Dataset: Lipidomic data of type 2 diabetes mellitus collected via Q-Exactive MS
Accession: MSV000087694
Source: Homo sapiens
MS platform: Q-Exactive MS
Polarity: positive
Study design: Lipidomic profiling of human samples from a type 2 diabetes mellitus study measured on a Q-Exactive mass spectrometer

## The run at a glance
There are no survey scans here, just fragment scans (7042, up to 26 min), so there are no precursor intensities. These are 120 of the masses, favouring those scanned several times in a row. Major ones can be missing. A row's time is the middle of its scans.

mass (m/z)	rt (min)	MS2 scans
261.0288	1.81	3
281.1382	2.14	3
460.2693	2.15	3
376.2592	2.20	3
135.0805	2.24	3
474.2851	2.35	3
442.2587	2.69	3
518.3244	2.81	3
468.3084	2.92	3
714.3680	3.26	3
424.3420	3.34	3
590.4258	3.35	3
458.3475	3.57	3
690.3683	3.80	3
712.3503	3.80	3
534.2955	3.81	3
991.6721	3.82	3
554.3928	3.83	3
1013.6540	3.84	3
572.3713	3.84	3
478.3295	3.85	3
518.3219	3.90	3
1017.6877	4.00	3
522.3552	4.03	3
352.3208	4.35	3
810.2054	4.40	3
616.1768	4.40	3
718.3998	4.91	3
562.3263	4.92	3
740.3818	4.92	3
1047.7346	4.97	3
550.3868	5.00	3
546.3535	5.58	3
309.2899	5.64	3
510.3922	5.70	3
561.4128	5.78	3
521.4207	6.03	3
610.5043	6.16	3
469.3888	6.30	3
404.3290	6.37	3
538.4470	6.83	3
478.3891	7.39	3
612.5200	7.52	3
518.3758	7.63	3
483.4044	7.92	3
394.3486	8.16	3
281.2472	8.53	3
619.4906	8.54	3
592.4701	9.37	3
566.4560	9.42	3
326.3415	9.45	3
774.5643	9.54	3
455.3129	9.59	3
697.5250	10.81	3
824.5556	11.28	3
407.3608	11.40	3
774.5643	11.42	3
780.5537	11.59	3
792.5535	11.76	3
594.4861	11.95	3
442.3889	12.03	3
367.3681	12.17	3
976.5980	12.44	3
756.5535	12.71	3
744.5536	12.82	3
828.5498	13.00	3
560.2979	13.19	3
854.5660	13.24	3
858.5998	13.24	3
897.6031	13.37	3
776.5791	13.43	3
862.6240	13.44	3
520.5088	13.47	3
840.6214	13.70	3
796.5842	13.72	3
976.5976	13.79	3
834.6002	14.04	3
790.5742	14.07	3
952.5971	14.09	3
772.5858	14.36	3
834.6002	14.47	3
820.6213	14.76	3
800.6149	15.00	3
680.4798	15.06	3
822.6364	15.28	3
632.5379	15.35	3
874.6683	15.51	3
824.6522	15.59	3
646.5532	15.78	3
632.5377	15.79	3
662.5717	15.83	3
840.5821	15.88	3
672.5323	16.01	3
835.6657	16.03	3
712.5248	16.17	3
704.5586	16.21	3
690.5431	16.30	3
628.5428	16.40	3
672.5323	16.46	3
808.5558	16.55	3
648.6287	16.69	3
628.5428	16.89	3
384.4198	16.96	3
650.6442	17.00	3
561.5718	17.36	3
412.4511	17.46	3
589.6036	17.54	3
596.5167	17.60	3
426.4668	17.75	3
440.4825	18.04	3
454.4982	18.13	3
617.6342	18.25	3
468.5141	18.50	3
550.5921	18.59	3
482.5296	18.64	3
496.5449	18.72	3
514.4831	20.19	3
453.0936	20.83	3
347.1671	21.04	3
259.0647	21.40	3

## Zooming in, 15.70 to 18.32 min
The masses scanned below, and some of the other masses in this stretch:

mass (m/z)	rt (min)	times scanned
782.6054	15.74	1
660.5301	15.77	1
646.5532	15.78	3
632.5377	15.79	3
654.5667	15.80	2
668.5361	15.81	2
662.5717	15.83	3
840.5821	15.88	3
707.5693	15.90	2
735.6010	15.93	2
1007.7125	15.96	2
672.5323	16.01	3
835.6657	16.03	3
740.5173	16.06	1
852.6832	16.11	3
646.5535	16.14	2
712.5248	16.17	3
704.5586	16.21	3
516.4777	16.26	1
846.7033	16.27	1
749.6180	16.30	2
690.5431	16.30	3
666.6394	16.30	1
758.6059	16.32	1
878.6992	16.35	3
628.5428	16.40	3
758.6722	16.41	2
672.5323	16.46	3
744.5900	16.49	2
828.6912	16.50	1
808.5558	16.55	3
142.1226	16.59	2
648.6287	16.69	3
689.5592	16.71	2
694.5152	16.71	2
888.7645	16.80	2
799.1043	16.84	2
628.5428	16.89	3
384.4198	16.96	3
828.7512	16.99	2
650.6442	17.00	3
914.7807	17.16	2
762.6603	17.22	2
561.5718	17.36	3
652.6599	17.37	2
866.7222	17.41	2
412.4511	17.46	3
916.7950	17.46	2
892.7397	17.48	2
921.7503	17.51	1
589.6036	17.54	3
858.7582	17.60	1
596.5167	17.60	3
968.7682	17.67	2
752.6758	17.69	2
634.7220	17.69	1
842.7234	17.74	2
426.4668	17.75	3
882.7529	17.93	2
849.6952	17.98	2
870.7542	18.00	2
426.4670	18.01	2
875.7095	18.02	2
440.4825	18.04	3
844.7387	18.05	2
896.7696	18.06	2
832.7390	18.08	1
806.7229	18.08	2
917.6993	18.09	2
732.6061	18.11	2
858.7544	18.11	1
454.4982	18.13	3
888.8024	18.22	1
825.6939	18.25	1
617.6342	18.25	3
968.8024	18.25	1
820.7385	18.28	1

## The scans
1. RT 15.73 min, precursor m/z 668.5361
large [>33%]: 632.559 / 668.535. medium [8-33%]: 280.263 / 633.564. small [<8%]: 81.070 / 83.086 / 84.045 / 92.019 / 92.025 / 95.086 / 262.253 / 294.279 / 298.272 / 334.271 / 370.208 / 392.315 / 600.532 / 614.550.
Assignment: By mass alone: 95.086 C7H11+, 92.025 C4H2N3+, 84.045 C4H6NO+, 81.070 C6H9+. No confident formula. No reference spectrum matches.

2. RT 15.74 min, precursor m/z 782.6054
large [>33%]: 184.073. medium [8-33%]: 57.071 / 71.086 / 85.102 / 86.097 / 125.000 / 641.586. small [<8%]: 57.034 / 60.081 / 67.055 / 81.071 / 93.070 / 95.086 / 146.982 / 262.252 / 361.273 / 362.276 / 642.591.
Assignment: Ion formula probably C45H85NO7P+. This scan alone may not settle the call. Estimated probability 0.72.
Peak assignments: 184.073 C5H15NO4P+; 125.000 C2H6O4P+; 95.086 C7H11+; 86.097 C5H12N+; 85.102 C6H13+; 81.071 C6H9+; 71.086 C5H11+; 67.055 C5H7+; 57.071 C4H9+; 57.034 C3H5O+

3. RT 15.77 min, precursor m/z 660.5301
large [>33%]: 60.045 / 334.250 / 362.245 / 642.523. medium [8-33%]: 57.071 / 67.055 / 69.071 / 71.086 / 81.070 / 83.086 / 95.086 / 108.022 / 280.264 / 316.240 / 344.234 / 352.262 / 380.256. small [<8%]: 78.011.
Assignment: Mass differences fit H2O to 642.523. Formula candidates: C39H70N3O5+, score 0.80. Top candidate: [M+H]+ of C39H69N3O5. If C39H70N3O5+: peaks explained: 642.523 C39H68N3O4+, 380.256 C20H34N3O4+, 362.245 C20H32N3O3+, 344.234 C20H30N3O2+, 334.250 C19H32N3O2+, 316.240 C19H30N3O+, 280.264 C18H34NO+, 95.086 C7H11+, 83.086 C6H11+, 81.070 C6H9+, 71.086 C5H11+, 69.071 C5H9+, 67.055 C5H7+, 60.045 C2H6NO+, 57.071 C4H9+. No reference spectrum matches.

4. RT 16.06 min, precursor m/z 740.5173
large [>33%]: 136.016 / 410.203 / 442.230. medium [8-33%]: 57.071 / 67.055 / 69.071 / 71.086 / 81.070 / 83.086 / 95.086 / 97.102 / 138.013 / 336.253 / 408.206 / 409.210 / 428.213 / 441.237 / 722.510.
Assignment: Mass differences fit H2O to 722.510. By mass alone: 97.102 C7H13+, 95.086 C7H11+, 83.086 C6H11+, 81.070 C6H9+, 71.086 C5H11+, 69.071 C5H9+. No confident formula. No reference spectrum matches.

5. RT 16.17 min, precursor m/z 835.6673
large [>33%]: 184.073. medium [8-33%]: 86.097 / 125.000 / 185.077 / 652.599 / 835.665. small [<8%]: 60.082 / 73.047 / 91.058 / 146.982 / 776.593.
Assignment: Ion formula probably C47H93N2NaO6P+. Estimated probability 0.69.
Peak assignments: 835.665 C47H93N2NaO6P+ precursor; 86.097 C5H12N+

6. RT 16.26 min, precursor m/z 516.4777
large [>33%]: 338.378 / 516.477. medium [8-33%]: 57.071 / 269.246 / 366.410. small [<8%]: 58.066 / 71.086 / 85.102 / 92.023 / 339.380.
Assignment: By mass alone: 85.102 C6H13+, 71.086 C5H11+. No confident formula. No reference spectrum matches.

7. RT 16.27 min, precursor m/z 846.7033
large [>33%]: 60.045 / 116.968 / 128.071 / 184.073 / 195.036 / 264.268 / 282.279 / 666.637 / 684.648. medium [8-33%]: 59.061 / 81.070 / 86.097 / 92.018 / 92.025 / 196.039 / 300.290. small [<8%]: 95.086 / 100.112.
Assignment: By mass alone: 128.071 C6H10NO2+, 100.112 C6H14N+, 95.086 C7H11+, 92.025 C4H2N3+, 86.097 C5H12N+, 81.070 C6H9+. No confident formula. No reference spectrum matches.

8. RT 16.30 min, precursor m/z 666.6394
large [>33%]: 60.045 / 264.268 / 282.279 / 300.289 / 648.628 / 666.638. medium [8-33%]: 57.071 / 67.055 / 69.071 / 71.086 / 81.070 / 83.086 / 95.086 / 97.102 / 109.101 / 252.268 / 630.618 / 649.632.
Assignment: A weak lead: Cer 42:1;O3, C42H83NO4, [M+H]+.

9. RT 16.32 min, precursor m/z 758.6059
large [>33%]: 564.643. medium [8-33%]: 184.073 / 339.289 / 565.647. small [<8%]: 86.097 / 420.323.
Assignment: Ion formula probably C43H85NO7P+.

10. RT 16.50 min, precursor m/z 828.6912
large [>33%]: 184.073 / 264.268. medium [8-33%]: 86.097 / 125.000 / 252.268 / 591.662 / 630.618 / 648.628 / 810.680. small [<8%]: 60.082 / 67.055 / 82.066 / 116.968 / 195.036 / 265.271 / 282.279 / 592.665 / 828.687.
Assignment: Mass differences fit C6H12O6 to 648.628. By mass alone: 86.097 C5H12N+, 82.066 C5H8N+. No confident formula. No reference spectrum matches.

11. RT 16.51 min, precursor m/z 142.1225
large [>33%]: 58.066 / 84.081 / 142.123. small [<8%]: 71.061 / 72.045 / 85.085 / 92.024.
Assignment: C8H16NO+; most likely C8H15NO as [M+H]+. No structure assigned. Estimated probability 0.72.
Peak assignments: 142.123 C8H16NO+ precursor; 84.081 C5H10N+ (loss of C3H6O); 72.045 C3H6NO+ (loss of C5H10); 58.066 C3H8N+ (loss of C5H8O)

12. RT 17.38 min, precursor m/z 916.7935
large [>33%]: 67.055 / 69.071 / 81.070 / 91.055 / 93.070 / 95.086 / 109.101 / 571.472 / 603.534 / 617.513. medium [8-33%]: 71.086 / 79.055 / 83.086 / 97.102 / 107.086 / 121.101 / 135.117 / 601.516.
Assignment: Ion formula probably C57H106NO7+. Estimated probability 0.81.
Peak assignments: 135.117 C10H15+; 121.101 C9H13+; 109.101 C8H13+; 107.086 C8H11+; 97.102 C7H13+; 95.086 C7H11+; 93.070 C7H9+; 91.055 C7H7+; 83.086 C6H11+; 81.070 C6H9+; 79.055 C6H7+; 71.086 C5H11+; 69.071 C5H9+; 67.055 C5H7+

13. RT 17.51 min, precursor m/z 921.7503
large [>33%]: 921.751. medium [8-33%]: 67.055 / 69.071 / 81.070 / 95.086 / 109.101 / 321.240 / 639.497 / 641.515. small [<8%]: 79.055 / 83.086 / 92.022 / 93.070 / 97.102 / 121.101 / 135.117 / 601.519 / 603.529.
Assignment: Ion formula probably C57H102NaO7+.
Peak assignments: 921.751 C57H102NaO7+ precursor; 639.497 C39H68NaO5+; 321.240 C18H34NaO3+; 135.117 C10H15+; 121.101 C9H13+; 109.101 C8H13+; 97.102 C7H13+; 95.086 C7H11+; 93.070 C7H9+; 83.086 C6H11+; 81.070 C6H9+; 79.055 C6H7+; 69.071 C5H9+; 67.055 C5H7+

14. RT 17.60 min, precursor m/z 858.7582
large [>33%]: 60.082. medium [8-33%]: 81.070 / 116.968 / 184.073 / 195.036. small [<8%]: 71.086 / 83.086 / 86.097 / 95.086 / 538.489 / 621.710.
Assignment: By mass alone: 95.086 C7H11+, 86.097 C5H12N+, 81.070 C6H9+. No confident formula. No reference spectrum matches.

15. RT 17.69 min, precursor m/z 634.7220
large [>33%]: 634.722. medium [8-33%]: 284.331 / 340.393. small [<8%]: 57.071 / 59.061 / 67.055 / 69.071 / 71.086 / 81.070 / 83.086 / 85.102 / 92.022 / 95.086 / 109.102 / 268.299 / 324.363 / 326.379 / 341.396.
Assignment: Ion formula probably C44H92N+.

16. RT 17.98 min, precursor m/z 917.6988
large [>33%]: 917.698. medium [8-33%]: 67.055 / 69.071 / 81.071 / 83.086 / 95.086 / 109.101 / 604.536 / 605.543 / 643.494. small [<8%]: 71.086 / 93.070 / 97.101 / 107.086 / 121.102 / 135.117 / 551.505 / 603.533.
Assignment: Ion formula probably C57H98KO6+.
Peak assignments: 917.698 C57H98KO6+ precursor; 643.494 C40H67O6+; 605.543 C41H74K+; 604.536 C41H73K+•; 551.505 C35H67O4+; 135.117 C10H15+; 121.102 C9H13+; 109.101 C8H13+; 107.086 C8H11+; 97.101 C7H13+; 95.086 C7H11+; 93.070 C7H9+; 83.086 C6H11+; 81.071 C6H9+; 71.086 C5H11+; 69.071 C5H9+; 67.055 C5H7+

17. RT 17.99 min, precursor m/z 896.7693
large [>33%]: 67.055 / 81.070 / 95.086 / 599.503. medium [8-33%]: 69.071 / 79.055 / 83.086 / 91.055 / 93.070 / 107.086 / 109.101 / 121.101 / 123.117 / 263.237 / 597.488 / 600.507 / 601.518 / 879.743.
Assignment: Lipid: TG 54:6 (C57H98O6, [M+NH4]+).
Peak assignments: 123.117 C9H15+; 121.101 C9H13+; 109.101 C8H13+; 107.086 C8H11+; 95.086 C7H11+; 93.070 C7H9+; 91.055 C7H7+; 83.086 C6H11+; 81.070 C6H9+; 79.055 C6H7+; 69.071 C5H9+; 67.055 C5H7+

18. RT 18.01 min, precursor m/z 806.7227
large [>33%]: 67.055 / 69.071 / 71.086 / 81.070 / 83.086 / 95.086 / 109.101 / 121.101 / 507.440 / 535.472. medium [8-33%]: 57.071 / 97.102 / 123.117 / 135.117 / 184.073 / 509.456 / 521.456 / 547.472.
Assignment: Level 3: TG 47:2 | C50H92O6 | [M+NH4]+.
Peak assignments: 521.456 C33H61O4+; 135.117 C10H15+; 123.117 C9H15+; 121.101 C9H13+; 109.101 C8H13+; 97.102 C7H13+; 95.086 C7H11+; 83.086 C6H11+; 81.070 C6H9+; 71.086 C5H11+; 69.071 C5H9+; 67.055 C5H7+; 57.071 C4H9+

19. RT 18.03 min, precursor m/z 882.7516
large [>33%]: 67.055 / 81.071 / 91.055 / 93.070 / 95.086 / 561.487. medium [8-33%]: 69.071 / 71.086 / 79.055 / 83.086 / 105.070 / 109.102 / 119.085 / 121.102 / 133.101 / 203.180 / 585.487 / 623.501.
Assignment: Lipid: TG 53:6 (C56H96O6, [M+NH4]+).
Peak assignments: 203.180 C15H23+; 133.101 C10H13+; 121.102 C9H13+; 119.085 C9H11+; 109.102 C8H13+; 105.070 C8H9+; 95.086 C7H11+; 93.070 C7H9+; 91.055 C7H7+; 83.086 C6H11+; 81.071 C6H9+; 79.055 C6H7+; 71.086 C5H11+; 69.071 C5H9+; 67.055 C5H7+

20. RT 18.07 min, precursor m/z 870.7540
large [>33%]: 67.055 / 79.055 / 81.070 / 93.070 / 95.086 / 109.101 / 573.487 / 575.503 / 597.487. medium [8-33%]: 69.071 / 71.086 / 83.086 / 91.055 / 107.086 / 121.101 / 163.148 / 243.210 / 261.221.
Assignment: [M+NH4]+ of TG 52:5, C55H96O6 (rule-based lipid annotation).
Peak assignments: 163.148 C12H19+; 121.101 C9H13+; 109.101 C8H13+; 107.086 C8H11+; 95.086 C7H11+; 93.070 C7H9+; 91.055 C7H7+; 83.086 C6H11+; 81.070 C6H9+; 79.055 C6H7+; 71.086 C5H11+; 69.071 C5H9+; 67.055 C5H7+

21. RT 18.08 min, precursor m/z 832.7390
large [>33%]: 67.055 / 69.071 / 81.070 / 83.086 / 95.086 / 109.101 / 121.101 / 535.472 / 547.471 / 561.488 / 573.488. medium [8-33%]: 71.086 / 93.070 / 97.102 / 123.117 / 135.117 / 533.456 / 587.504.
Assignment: Level 3: TG 49:3 | C52H94O6 | [M+NH4]+.
Peak assignments: 587.504 C38H67O4+; 573.488 C37H65O4+; 135.117 C10H15+; 123.117 C9H15+; 121.101 C9H13+; 109.101 C8H13+; 97.102 C7H13+; 95.086 C7H11+; 93.070 C7H9+; 83.086 C6H11+; 81.070 C6H9+; 71.086 C5H11+; 69.071 C5H9+; 67.055 C5H7+

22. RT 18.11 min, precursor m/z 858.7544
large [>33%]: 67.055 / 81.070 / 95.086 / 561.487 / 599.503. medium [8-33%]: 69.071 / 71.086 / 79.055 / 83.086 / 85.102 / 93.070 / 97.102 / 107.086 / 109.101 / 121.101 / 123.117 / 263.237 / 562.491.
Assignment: [M+NH4]+ of TG 51:4, C54H96O6 (rule-based lipid annotation).
Peak assignments: 123.117 C9H15+; 121.101 C9H13+; 109.101 C8H13+; 107.086 C8H11+; 97.102 C7H13+; 95.086 C7H11+; 93.070 C7H9+; 85.102 C6H13+; 83.086 C6H11+; 81.070 C6H9+; 79.055 C6H7+; 71.086 C5H11+; 69.071 C5H9+; 67.055 C5H7+

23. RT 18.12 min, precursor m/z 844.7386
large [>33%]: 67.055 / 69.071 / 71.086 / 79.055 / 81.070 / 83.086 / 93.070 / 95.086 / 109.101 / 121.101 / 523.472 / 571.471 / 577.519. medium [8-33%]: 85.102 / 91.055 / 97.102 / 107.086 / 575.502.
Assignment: triacylglycerol; TG 50:4; C53H94O6; [M+NH4]+.
Peak assignments: 121.101 C9H13+; 109.101 C8H13+; 107.086 C8H11+; 97.102 C7H13+; 95.086 C7H11+; 93.070 C7H9+; 91.055 C7H7+; 85.102 C6H13+; 83.086 C6H11+; 81.070 C6H9+; 79.055 C6H7+; 71.086 C5H11+; 69.071 C5H9+; 67.055 C5H7+

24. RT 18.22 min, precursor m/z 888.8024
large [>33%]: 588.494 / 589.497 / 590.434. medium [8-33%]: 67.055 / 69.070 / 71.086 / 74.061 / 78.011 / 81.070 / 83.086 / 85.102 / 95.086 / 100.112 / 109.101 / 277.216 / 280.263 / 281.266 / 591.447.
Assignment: Composition C56H106NO6+; not identified further. This scan alone may not settle the call.

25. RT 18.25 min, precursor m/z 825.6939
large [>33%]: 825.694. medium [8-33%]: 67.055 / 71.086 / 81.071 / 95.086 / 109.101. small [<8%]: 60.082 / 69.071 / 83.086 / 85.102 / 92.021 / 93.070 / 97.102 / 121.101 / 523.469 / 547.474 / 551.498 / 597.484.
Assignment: C51H94NaO6+; most likely C51H94O6 as [M+Na]+. No structure assigned. Estimated probability 0.92. Class: Glycerolipids.
Peak assignments: 825.694 C51H94NaO6+ precursor; 547.474 C35H63O4+; 121.101 C9H13+; 109.101 C8H13+; 97.102 C7H13+; 95.086 C7H11+; 93.070 C7H9+; 85.102 C6H13+; 83.086 C6H11+; 81.071 C6H9+; 71.086 C5H11+; 69.071 C5H9+; 67.055 C5H7+

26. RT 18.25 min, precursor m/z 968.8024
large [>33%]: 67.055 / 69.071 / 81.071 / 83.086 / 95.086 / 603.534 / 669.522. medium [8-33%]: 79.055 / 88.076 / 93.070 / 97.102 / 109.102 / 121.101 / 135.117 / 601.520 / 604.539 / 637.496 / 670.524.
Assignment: By mass alone: 135.117 C10H15+, 121.101 C9H13+, 109.102 C8H13+, 97.102 C7H13+, 95.086 C7H11+, 93.070 C7H9+, 88.076 C4H10NO+, 83.086 C6H11+, 81.071 C6H9+, 79.055 C6H7+, 69.071 C5H9+. No confident formula. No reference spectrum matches.

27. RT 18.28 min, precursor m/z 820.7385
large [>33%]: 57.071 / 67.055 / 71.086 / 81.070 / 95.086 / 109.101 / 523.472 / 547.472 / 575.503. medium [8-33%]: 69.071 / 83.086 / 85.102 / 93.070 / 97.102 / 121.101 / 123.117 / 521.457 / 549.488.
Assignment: Elutes with scan 25, and together they fit one molecule, C51H94O6, as [M+Na]+ there and [M+NH4]+ here. [M+NH4]+ of TG 48:2, C51H94O6 (rule-based lipid annotation).
Peak assignments: 549.488 C35H65O4+; 521.457 C33H61O4+; 123.117 C9H15+; 121.101 C9H13+; 109.101 C8H13+; 97.102 C7H13+; 95.086 C7H11+; 93.070 C7H9+; 85.102 C6H13+; 83.086 C6H11+; 81.070 C6H9+; 71.086 C5H11+; 69.071 C5H9+; 67.055 C5H7+; 57.071 C4H9+

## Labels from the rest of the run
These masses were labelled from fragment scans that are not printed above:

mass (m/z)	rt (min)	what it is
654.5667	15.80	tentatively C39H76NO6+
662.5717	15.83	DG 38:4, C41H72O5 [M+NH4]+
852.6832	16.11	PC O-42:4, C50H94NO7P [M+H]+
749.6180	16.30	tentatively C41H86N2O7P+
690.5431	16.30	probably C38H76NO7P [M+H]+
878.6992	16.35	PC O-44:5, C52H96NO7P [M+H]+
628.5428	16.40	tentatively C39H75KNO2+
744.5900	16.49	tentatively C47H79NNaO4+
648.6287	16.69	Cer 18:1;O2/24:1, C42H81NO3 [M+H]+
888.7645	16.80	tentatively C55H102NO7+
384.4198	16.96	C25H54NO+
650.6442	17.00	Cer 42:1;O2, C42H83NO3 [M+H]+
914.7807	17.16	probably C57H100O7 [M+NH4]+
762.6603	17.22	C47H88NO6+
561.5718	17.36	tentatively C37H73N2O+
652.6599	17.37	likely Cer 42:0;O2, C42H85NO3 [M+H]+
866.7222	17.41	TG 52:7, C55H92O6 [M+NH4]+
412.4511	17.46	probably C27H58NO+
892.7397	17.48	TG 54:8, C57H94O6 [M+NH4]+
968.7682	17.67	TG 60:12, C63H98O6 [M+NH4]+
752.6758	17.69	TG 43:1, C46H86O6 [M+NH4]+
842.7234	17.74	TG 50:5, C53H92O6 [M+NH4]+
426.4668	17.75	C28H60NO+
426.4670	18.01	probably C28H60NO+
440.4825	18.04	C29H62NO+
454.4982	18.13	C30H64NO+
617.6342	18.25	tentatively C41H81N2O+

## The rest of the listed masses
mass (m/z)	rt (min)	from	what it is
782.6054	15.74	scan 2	tentatively C45H85NO7P+
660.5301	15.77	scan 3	unknown
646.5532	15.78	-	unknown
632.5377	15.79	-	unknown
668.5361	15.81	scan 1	unknown
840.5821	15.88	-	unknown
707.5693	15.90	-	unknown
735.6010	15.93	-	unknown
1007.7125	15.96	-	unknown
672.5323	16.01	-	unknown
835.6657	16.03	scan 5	tentatively C47H93N2NaO6P+
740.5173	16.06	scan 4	unknown
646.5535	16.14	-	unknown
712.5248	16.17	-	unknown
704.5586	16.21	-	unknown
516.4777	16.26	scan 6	unknown
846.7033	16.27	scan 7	unknown
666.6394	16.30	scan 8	tentatively Cer 42:1;O3, C42H83NO4 [M+H]+
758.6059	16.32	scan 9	tentatively C43H85NO7P+
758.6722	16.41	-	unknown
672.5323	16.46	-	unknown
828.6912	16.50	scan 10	unknown
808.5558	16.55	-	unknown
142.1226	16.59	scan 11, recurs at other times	probably C8H15NO [M+H]+ (perhaps background, or a peak's tail)
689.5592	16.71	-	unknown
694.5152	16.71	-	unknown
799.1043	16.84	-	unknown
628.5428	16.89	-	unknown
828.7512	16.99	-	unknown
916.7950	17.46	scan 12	tentatively C57H106NO7+
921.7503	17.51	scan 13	tentatively C57H102NaO7+
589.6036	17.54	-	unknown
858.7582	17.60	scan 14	unknown
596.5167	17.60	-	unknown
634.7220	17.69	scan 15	tentatively C44H92N+
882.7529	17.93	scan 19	TG 53:6, C56H96O6 [M+NH4]+
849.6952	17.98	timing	probably [M+Na]+ of the molecule that gives 844.7387 (TG 50:4)
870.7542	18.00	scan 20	TG 52:5, C55H96O6 [M+NH4]+
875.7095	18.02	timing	probably [M+Na]+ of the molecule that gives 870.7542 (TG 52:5)
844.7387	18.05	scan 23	TG 50:4, C53H94O6 [M+NH4]+
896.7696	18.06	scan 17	TG 54:6, C57H98O6 [M+NH4]+
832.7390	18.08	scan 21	TG 49:3, C52H94O6 [M+NH4]+
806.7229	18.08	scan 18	TG 47:2, C50H92O6 [M+NH4]+
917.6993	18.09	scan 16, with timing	probably [M+K]+ of the molecule that gives 896.7696 (TG 54:6)
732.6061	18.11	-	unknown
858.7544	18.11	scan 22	TG 51:4, C54H96O6 [M+NH4]+
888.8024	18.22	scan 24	probably C56H106NO6+
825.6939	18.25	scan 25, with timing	probably [M+Na]+ of the molecule that gives 820.7385 (TG 48:2)
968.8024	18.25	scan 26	unknown
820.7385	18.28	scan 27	TG 48:2, C51H94O6 [M+NH4]+

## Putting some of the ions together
- At 18.00 min, 2 masses probably come from one molecule, TG 52:5 (C55H96O6): 870.7542 [M+NH4]+ and 875.7095 [M+Na]+.
- At 18.05 min, 2 masses probably come from one molecule, TG 50:4 (C53H94O6): 844.7387 [M+NH4]+ and 849.6952 [M+Na]+.
- At 18.06 min, 2 masses probably come from one molecule, TG 54:6 (C57H98O6): 896.7696 [M+NH4]+ and 917.6993 [M+K]+.
- At 18.28 min, 2 masses probably come from one molecule, TG 48:2 (C51H94O6): 820.7385 [M+NH4]+ and 825.6939 [M+Na]+.